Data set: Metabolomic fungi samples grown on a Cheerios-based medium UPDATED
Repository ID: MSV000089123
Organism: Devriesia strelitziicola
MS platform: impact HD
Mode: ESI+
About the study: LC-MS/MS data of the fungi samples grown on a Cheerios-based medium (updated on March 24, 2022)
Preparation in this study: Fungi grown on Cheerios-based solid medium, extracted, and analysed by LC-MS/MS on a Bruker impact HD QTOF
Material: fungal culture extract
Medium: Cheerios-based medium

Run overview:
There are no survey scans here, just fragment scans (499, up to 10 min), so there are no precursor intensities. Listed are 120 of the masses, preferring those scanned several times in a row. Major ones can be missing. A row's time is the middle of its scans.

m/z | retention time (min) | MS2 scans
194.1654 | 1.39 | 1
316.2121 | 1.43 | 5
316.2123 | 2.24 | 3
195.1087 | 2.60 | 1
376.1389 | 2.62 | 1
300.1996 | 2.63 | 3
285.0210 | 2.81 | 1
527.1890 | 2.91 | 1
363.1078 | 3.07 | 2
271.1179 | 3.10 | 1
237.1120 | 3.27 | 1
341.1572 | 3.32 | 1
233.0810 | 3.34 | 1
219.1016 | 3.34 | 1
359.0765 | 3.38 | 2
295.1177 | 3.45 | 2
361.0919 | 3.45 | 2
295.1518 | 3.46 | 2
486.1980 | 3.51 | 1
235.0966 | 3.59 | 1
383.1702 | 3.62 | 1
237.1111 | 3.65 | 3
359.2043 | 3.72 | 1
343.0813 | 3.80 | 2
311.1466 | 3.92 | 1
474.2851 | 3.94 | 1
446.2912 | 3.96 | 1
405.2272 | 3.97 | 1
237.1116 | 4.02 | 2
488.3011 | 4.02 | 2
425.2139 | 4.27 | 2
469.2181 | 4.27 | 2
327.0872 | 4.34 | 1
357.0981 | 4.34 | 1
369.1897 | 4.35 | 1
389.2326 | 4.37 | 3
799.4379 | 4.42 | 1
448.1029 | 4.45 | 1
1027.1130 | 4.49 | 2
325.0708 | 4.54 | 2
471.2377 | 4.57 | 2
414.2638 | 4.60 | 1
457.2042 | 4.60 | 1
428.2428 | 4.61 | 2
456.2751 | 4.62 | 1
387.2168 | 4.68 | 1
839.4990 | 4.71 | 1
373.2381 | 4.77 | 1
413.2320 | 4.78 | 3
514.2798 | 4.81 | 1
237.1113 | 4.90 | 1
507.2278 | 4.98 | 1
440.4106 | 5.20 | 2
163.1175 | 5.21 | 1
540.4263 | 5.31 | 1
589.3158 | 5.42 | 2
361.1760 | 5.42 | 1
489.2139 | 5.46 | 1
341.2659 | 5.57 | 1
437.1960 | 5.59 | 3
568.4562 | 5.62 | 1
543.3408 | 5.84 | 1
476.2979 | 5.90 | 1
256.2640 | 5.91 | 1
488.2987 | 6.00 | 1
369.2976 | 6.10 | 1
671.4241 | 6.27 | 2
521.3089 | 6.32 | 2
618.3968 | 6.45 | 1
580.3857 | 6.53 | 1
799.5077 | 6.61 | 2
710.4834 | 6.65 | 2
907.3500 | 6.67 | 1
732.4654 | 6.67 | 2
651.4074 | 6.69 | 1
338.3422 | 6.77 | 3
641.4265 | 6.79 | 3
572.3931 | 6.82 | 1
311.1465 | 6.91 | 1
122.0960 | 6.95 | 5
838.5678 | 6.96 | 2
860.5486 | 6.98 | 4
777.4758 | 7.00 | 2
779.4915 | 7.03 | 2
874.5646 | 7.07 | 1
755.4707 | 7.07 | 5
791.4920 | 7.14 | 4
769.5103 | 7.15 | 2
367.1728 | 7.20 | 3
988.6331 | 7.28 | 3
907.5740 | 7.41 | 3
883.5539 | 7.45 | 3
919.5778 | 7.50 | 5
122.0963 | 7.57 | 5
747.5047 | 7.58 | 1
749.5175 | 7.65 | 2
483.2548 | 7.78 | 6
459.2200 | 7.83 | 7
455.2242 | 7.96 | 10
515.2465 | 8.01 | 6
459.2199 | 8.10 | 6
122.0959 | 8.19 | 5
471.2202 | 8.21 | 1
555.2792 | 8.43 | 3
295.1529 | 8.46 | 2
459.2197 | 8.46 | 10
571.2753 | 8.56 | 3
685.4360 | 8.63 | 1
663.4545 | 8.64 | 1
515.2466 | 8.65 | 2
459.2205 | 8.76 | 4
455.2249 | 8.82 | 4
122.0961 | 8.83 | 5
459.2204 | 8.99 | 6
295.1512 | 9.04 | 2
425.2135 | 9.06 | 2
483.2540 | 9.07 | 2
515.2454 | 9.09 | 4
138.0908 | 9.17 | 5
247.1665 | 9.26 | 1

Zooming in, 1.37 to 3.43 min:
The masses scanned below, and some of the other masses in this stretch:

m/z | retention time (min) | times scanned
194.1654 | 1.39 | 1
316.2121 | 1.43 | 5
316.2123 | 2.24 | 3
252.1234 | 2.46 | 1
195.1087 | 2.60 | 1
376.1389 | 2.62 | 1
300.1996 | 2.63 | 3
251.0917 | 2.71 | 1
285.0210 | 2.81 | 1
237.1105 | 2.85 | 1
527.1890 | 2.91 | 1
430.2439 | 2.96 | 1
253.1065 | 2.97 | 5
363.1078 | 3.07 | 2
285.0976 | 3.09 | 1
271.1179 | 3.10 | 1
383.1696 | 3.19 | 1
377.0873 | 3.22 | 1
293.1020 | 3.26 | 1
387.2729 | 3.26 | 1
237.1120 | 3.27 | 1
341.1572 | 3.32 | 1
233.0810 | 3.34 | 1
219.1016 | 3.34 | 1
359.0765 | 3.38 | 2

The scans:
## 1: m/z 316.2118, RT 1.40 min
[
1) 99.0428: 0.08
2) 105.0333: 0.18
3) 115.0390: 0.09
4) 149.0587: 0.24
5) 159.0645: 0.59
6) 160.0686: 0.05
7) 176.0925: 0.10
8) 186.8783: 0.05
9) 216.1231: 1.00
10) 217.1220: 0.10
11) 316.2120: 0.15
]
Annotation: Tentatively COC(=O)CCC(=O)OCCN1C(C)(C)CC(O)CC1(C)C or a related isomer (C16H29NO5, [M+H]+). Confidence 0.52.
Structure candidates for C16H29NO5 [M+H]+, most likely first: COC(=O)CCC(=O)OCCN1C(C)(C)CC(O)CC1(C)C 0.41; C=C(CC(=O)OC)OOCCN1C(C)(C)CC(O)CC1(C)C 0.07; COC(=O)CCC(=O)OCCN1C(C)(C)CCC(O)C1(C)C 0.05; none of these 0.47
Peaks: 316.2120 C16H30NO5+ precursor; 217.1220 C14H17O2+; 216.1231 C10H18NO4+; 176.0925 C7H14NO4+; 159.0645 C7H11O4+; 115.0390 C5H7O3+; 105.0333 C7H5O+

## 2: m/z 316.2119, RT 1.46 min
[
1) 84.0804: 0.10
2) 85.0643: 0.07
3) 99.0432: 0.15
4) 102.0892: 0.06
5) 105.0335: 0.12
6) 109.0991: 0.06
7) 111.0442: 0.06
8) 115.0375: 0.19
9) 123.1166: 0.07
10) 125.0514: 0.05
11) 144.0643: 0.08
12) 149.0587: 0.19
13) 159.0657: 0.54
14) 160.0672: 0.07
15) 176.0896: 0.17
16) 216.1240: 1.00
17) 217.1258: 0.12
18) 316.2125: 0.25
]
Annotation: Composition C16H30NO5+; not identified further. A better scan would help confirm this.

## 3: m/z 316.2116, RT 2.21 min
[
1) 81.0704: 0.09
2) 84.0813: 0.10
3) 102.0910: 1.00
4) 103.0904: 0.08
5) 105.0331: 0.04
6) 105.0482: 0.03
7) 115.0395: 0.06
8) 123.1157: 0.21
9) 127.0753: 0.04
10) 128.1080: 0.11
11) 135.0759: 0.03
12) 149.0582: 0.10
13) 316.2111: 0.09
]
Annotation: Likely formula C16H29NO5 ([M+H]+, ion C16H30NO5+). Confidence 0.90. Class: Fatty Acyls.
Structure candidates for C16H29NO5 [M+H]+, most likely first: COC(=O)CCC(=O)OCCN1C(C)(C)CC(O)CC1(C)C 0.11; CC1(C)CC(OC(=O)CCCC(=O)O)CC(C)(C)N1CCO (in silico) 0.03; COC(=O)CCC(=O)OC1CC(C)(C)N(CCO)C(C)(C)C1 (in silico) 0.03; none of these 0.83
Peaks: 316.2111 C16H30NO5+ precursor; 115.0395 C5H7O3+; 102.0910 C5H12NO+; 84.0813 C5H10N+; 81.0704 C6H9+

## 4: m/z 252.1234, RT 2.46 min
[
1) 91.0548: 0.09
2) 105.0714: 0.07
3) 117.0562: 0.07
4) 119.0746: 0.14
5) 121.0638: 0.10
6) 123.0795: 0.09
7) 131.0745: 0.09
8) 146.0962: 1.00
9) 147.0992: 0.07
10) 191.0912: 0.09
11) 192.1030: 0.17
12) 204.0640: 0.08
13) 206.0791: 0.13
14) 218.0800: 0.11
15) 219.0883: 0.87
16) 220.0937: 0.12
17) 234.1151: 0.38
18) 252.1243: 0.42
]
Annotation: Likely formula C13H17NO4 ([M+H]+, ion C13H18NO4+). Confidence 0.82.
Structure candidates for C13H17NO4 [M+H]+, most likely first: 1-methyl hydrogen 3-phenyl-2(s),2'(s)-iminodipropionate, COC(=O)C(Cc1ccccc1)NC(C)C(=O)O 0.21; COC(=O)C=C(C)NC(C(=O)O)C1=CCC=CC1 0.05; none of these 0.74
Peaks: 252.1243 C13H18NO4+ precursor; 219.0883 C12H13NO3+•; 146.0962 C10H12N+; 123.0795 C8H11O+; 121.0638 C8H9O+; 91.0548 C7H7+

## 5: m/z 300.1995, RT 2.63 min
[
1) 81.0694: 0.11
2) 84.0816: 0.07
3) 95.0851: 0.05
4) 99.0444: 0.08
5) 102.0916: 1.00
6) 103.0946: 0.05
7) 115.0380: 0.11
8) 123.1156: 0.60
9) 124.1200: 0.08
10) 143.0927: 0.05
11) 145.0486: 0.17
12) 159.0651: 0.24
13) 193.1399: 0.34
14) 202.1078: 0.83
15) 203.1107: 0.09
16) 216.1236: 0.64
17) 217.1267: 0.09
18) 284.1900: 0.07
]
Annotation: Likely magnesium adduct ion: MgC12H31NO4Na+. Confidence 0.56.

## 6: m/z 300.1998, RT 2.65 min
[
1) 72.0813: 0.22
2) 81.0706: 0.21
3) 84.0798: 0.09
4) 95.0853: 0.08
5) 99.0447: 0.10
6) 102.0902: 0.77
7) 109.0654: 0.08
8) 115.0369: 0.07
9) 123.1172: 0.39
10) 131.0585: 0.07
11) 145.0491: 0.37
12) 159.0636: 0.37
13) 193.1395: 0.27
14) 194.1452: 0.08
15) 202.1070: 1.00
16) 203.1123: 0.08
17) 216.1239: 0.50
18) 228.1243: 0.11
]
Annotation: Likely magnesium adduct ion: MgC12H31NO4Na+. Confidence 0.56.

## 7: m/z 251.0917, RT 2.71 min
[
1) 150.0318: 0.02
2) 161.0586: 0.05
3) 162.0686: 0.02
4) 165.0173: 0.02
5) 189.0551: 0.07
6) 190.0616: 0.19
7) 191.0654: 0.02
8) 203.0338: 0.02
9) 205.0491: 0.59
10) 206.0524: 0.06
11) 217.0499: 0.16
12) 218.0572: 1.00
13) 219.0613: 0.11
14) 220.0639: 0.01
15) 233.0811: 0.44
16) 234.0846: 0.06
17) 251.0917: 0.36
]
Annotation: Likely formula C13H14O5 ([M+H]+, ion C13H15O5+). Confidence 1.00. Class: Benzopyrans.
Structure candidates for C13H14O5 [M+H]+, most likely first: Phomarcticone A, COc1cc(O)c(CCO)c2oc(C)cc(=O)c12 0.28; COc1cc2oc(C)cc(=O)c2c(O)c1CCO (in silico) 0.08; none of these 0.64
Peaks: 251.0917 C13H15O5+ precursor; 233.0811 C13H13O4+ (loss of H2O); 218.0572 C12H10O4+•; 217.0499 C12H9O4+; 205.0491 C11H9O4+ (loss of C2H6O); 190.0616 C11H10O3+•; 189.0551 C11H9O3+ (loss of C2H6O2)

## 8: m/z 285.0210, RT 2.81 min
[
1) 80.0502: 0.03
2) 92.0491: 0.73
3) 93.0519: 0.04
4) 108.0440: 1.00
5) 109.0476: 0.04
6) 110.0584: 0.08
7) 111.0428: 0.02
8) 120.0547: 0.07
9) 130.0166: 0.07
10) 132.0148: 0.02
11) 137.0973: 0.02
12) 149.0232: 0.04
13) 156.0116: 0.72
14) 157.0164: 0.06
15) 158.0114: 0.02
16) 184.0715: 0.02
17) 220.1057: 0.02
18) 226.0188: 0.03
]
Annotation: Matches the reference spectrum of Sulfachloropyridazine. Formula C10H9ClN4O2S, ion [M+H]+, structure Nc1ccc(S(=O)(=O)Nc2ccc(Cl)nn2)cc1. Isomers are not excluded. (Benzenoids > Benzene and substituted derivatives).
Peaks: 156.0116 C6H6NO2S+ (*S(=O)(=O)c1ccc(N)cc1); 130.0166 C4H5ClN3+ (*Nc1ccc(Cl)nn1); 120.0547 C6H6N3+; 108.0440 C6H6NO+; 92.0491 C6H6N+ (*c1ccc(N)cc1); 80.0502 C5H6N+

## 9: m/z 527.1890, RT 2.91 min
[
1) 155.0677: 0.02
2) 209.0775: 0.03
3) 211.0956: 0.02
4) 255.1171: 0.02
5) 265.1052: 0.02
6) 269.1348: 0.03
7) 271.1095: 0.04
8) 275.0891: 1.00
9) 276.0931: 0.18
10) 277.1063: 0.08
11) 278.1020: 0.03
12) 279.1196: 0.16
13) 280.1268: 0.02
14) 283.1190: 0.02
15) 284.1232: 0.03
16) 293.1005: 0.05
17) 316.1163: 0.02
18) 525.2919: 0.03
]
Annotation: Composition C26H32NaO10+; not identified further. Confidence 0.93.
Peaks: 279.1196 C13H20NaO5+; 277.1063 C15H17O5+; 275.0891 C13H16NaO5+

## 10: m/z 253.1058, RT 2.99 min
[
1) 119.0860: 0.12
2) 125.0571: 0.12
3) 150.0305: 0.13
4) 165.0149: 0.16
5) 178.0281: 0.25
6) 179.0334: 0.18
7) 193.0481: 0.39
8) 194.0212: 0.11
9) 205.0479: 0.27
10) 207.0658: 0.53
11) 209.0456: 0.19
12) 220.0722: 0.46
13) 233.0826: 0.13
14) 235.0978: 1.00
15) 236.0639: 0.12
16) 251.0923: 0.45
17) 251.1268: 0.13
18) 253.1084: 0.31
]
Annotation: Low-mass fragments fit 119.0860 C9H11+.

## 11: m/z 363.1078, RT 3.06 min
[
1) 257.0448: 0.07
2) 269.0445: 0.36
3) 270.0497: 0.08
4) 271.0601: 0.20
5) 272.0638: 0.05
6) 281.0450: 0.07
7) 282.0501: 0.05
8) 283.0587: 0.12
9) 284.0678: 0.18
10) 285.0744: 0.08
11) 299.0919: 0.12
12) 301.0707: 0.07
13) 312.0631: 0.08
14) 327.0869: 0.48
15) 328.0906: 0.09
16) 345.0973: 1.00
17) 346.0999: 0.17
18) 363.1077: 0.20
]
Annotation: Likely formula C18H18O8 ([M+H]+, ion C18H19O8+). Confidence 0.98.
Peaks: 363.1077 C18H19O8+ precursor; 345.0973 C18H17O7+ (loss of H2O); 327.0869 C18H15O6+ (loss of 2 H2O); 301.0707 C16H13O6+ (loss of C2H6O2); 299.0919 C17H15O5+ (loss of CH2O2 + H2O); 284.0678 C16H12O5+•; 281.0450 C16H9O5+; 271.0601 C15H11O5+ (loss of C3H8O3); 269.0445 C15H9O5+; 257.0448 C14H9O5+

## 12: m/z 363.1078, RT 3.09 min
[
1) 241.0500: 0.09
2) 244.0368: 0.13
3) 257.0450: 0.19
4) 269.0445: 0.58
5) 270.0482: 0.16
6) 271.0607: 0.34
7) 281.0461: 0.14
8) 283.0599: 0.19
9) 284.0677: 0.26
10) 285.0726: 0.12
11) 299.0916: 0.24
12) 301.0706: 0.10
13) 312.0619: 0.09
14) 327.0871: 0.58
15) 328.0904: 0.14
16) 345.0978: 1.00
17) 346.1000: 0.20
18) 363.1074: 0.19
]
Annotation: Likely formula C18H18O8 ([M+H]+, ion C18H19O8+). Confidence 0.97.
Peaks: 363.1074 C18H19O8+ precursor; 345.0978 C18H17O7+ (loss of H2O); 327.0871 C18H15O6+ (loss of 2 H2O); 301.0706 C16H13O6+ (loss of C2H6O2); 299.0916 C17H15O5+ (loss of CH2O2 + H2O); 284.0677 C16H12O5+•; 283.0599 C16H11O5+; 271.0607 C15H11O5+ (loss of C3H8O3); 269.0445 C15H9O5+; 257.0450 C14H9O5+; 244.0368 C13H8O5+•; 241.0500 C14H9O4+

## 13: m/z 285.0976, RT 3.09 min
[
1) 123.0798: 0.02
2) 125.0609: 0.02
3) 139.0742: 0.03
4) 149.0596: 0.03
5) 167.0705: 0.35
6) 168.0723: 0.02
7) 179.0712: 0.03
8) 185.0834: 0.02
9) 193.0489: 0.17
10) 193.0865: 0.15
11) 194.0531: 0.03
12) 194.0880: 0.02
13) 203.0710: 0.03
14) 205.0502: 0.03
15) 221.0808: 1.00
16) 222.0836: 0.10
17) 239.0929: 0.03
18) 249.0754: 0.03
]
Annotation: Tentative composition C13H17O7+. Confidence 0.51.
Peaks: 221.0808 C12H13O4+ (loss of CH2O2 + H2O); 193.0865 C11H13O3+ (loss of C2H4O4); 193.0489 C10H9O4+ (loss of C3H8O3); 167.0705 C9H11O3+

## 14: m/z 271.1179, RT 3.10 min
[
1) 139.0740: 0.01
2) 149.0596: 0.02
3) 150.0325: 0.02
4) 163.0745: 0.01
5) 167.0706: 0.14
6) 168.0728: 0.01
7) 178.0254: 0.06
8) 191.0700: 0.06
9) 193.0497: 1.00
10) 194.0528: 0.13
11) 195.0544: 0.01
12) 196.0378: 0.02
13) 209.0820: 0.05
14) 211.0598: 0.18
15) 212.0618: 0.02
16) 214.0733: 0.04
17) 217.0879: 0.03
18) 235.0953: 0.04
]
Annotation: Tentative composition C13H19O6+. Confidence 0.75.
Structure candidates for C13H18O6 [M+H]+, most likely first: Phomalichenone B, COc1cc(O)c(CCO)c(O)c1C(=O)CCCO 0.19; COc1cc(O)c(CCO)c(O)c1C(=O)CC(C)O 0.17; none of these 0.64
Peaks: 211.0598 C10H11O5+ (loss of C3H8O); 193.0497 C10H9O4+; 191.0700 C11H11O3+; 167.0706 C9H11O3+

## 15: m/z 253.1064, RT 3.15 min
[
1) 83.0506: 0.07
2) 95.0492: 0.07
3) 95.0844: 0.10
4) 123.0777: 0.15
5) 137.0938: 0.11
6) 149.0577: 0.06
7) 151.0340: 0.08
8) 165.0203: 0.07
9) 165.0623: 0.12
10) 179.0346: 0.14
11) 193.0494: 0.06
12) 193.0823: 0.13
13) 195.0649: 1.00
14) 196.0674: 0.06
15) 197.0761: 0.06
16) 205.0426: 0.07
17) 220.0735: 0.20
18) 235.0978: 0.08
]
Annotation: Low-mass fragments fit 95.0492 C6H7O+. Tentative formulas, best first: C12H14N4NaO+ 0.09.

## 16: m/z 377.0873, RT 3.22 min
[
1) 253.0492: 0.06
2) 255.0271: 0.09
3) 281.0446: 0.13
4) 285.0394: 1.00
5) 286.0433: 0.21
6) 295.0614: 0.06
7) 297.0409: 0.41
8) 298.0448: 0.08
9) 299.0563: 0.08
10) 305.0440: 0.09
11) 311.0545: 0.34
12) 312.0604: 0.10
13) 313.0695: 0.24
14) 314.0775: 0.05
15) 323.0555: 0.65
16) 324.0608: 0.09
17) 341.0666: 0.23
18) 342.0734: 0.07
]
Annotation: Likely formula C18H16O9 ([M+H]+, ion C18H17O9+). Confidence 0.92.
Peaks: 341.0666 C18H13O7+ (loss of 2 H2O); 323.0555 C18H11O6+ (loss of 3 H2O); 313.0695 C17H13O6+ (loss of CH2O2 + H2O); 311.0545 C17H11O6+; 285.0394 C15H9O6+ (loss of C3H8O3); 281.0446 C16H9O5+; 253.0492 C15H9O4+

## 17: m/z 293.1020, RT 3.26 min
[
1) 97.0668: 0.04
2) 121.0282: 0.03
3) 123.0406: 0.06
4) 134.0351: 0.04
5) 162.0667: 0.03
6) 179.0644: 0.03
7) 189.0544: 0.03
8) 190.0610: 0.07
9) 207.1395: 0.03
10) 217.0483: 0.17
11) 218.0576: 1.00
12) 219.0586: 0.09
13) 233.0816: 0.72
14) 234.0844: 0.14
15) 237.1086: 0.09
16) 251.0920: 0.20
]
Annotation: Composition C15H17O6+; not identified further. Confidence 0.97.
Structure candidates for C15H16O6 [M+H]+, most likely first: Phomarcticone B, COc1cc(O)c(CCOC(C)=O)c2oc(C)cc(=O)c12 0.13; CCC1=C(OC)C(=O)c2cc(OC)c(OC)c(O)c2C1=O 0.05; none of these 0.82
Peaks: 251.0920 C13H15O5+ (loss of C2H2O); 233.0816 C13H13O4+ (loss of C2H4O2); 218.0576 C12H10O4+•

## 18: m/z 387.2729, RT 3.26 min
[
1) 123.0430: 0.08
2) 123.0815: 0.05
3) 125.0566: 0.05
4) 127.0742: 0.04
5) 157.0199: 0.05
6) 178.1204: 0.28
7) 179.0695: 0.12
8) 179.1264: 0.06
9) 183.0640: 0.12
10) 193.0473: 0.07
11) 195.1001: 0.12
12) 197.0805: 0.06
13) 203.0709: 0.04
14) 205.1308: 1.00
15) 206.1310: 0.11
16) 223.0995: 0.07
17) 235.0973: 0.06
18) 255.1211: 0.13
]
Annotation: Composition C20H36N4NaO2+; not identified further. A better scan would help confirm this. Confidence 0.95.
Peaks: 206.1310 C13H18O2+•; 205.1308 C10H18N2NaO+; 195.1001 C9H13N3O2+•; 178.1204 C9H17NNaO+; 125.0566 C5H10NaO2+

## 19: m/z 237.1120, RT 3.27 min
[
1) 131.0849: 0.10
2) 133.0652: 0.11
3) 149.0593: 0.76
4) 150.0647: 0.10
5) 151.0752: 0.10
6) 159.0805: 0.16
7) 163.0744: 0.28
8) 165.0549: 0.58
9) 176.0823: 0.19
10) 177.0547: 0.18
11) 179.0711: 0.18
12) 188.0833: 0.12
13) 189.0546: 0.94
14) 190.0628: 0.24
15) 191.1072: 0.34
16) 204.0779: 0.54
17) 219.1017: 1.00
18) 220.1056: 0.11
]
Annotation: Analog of 1-(3-ethyl-2,4-dihydroxy-6-methoxyphenyl)butan-1-one (CCCC(=O)c1c(OC)cc(O)c(CC)c1O); mass difference -2.0157, -H2. Likely C13H16O4, observed as [M+H]+. The link is tentative.
Peaks: 219.1017 C13H15O3+ (loss of H2O); 204.0779 C12H12O3+•; 191.1072 C12H15O2+ (loss of CH2O2); 190.0628 C11H10O3+•; 189.0546 C11H9O3+; 179.0711 C10H11O3+ (loss of C3H6O); 177.0547 C10H9O3+ (loss of C3H8O); 165.0549 C9H9O3+ (loss of C4H8O); 163.0744 C10H11O2+ (loss of C3H6O2); 159.0805 C11H11O+ (loss of C2H6O3); 151.0752 C9H11O2+ (loss of C4H6O2); 149.0593 C9H9O2+ (loss of C4H8O2); 133.0652 C9H9O+

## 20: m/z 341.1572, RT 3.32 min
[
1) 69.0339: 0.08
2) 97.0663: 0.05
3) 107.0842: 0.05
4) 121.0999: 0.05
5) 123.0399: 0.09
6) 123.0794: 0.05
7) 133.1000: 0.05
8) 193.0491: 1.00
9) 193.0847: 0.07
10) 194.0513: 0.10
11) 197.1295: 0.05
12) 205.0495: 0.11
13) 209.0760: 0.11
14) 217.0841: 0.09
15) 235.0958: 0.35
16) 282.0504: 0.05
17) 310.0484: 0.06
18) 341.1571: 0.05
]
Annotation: Low-mass fragments fit 69.0339 C4H5O+.

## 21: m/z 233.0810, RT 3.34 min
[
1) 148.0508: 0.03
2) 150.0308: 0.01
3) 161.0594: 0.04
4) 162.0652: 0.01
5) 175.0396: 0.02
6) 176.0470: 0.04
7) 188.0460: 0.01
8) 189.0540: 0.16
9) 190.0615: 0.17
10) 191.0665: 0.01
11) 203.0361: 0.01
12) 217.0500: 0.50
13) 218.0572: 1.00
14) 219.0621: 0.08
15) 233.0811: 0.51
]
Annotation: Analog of Eugenitin (COc1cc2oc(C)cc(=O)c2c(O)c1C); mass difference +12.0000, +C. Ion C13H13O4+, neutral C13H12O4. The link is tentative.
Peaks: 233.0811 C13H13O4+ precursor; 218.0572 C12H10O4+•; 217.0500 C12H9O4+ (loss of CH4); 190.0615 C11H10O3+•; 189.0540 C11H9O3+ (loss of C2H4O); 161.0594 C10H9O2+ (loss of C3H4O2)

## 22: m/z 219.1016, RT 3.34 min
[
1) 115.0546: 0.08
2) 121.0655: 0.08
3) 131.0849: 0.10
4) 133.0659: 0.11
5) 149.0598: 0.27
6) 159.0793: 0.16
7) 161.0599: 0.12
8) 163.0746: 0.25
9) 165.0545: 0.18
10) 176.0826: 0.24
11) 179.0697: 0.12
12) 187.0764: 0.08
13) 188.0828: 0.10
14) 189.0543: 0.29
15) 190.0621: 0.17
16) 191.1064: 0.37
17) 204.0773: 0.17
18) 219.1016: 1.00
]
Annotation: Appears at about the same time as scan 19, and the two masses fit one molecule, C13H16O4, as [M+H]+ there and [M+H-H2O]+ here. So this ion is probably C13H15O3+.
Peaks: 219.1016 C13H15O3+ precursor; 204.0773 C12H12O3+•; 191.1064 C12H15O2+ (loss of CO); 190.0621 C11H10O3+•; 189.0543 C11H9O3+ (loss of C2H6); 188.0828 C12H12O2+•; 179.0697 C10H11O3+ (loss of C3H4); 176.0826 C11H12O2+•; 165.0545 C9H9O3+ (loss of C4H6); 163.0746 C10H11O2+ (loss of C3H4O); 161.0599 C10H9O2+ (loss of C3H6O); 149.0598 C9H9O2+ (loss of C4H6O); 131.0849 C10H11+ (loss of C3H4O3); 121.0655 C8H9O+ (loss of C5H6O2); 115.0546 C9H7+

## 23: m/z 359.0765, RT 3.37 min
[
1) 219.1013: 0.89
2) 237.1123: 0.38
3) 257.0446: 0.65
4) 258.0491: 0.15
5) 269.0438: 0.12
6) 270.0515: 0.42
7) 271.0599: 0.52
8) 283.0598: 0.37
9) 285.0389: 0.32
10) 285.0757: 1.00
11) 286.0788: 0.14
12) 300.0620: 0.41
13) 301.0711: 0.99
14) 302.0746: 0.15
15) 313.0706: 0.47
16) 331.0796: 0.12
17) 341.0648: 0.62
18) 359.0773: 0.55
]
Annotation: Likely formula C18H14O8 ([M+H]+, ion C18H15O8+). Confidence 0.91.
Peaks: 359.0773 C18H15O8+ precursor; 341.0648 C18H13O7+ (loss of H2O); 313.0706 C17H13O6+ (loss of CH2O2); 301.0711 C16H13O6+ (loss of C2H2O2); 300.0620 C16H12O6+•; 285.0757 C16H13O5+ (loss of C2H2O3); 285.0389 C15H9O6+ (loss of C3H6O2); 283.0598 C16H11O5+ (loss of C2H4O3); 271.0599 C15H11O5+ (loss of C3H4O3); 270.0515 C15H10O5+•; 269.0438 C15H9O5+ (loss of C3H6O3); 257.0446 C14H9O5+

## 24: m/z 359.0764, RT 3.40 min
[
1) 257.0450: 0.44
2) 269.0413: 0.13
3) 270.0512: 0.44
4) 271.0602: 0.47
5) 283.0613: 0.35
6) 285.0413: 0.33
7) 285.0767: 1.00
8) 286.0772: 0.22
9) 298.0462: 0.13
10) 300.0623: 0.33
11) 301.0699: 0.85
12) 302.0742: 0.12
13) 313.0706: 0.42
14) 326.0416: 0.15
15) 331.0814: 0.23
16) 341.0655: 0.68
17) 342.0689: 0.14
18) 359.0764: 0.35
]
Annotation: Likely formula C18H14O8 ([M+H]+, ion C18H15O8+). Confidence 0.91.
Peaks: 359.0764 C18H15O8+ precursor; 341.0655 C18H13O7+ (loss of H2O); 331.0814 C17H15O7+ (loss of CO); 326.0416 C17H10O7+•; 313.0706 C17H13O6+ (loss of CH2O2); 301.0699 C16H13O6+ (loss of C2H2O2); 300.0623 C16H12O6+•; 298.0462 C16H10O6+•; 271.0602 C15H11O5+ (loss of C3H4O3); 270.0512 C15H10O5+•; 257.0450 C14H9O5+

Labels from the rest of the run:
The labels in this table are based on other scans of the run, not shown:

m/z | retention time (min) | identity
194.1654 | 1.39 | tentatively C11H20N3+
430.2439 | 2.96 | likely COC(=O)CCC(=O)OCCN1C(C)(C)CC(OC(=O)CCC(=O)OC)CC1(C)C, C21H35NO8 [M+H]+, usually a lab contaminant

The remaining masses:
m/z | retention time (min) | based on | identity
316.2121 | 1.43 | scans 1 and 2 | tentatively COC(=O)CCC(=O)OCCN1C(C)(C)CC(O)CC1(C)C or an isomer, C16H29NO5 [M+H]+, usually a lab contaminant
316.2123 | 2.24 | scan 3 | probably C16H29NO5 [M+H]+
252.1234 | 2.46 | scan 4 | probably C13H17NO4 [M+H]+
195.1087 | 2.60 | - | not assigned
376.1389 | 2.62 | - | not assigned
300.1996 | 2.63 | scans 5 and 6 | probably a magnesium adduct ion
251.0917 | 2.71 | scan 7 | probably C13H14O5 [M+H]+
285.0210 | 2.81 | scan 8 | putatively Sulfachloropyridazine, C10H9ClN4O2S [M+H]+, often an added standard
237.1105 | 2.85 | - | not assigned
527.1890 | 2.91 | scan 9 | C26H32NaO10+
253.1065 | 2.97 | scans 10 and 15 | not assigned
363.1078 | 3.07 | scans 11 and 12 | probably C18H18O8 [M+H]+
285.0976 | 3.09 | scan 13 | tentatively C13H17O7+
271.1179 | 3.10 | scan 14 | tentatively C13H19O6+
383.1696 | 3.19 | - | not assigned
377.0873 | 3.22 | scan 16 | probably C18H16O9 [M+H]+
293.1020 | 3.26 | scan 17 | C15H17O6+
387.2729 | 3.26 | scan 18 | probably C20H36N4NaO2+
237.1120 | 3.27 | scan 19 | probably C13H16O4 [M+H]+
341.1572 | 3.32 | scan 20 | not assigned
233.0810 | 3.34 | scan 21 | C13H13O4+
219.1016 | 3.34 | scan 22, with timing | probably [M+H-H2O]+ of the molecule that gives 237.1120 (C13H16O4)
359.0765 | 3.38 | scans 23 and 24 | probably C18H14O8 [M+H]+

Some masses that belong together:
- At 3.27 min, 2 masses probably come from one molecule, C13H16O4: 237.1120 [M+H]+ and 219.1016 [M+H-H2O]+.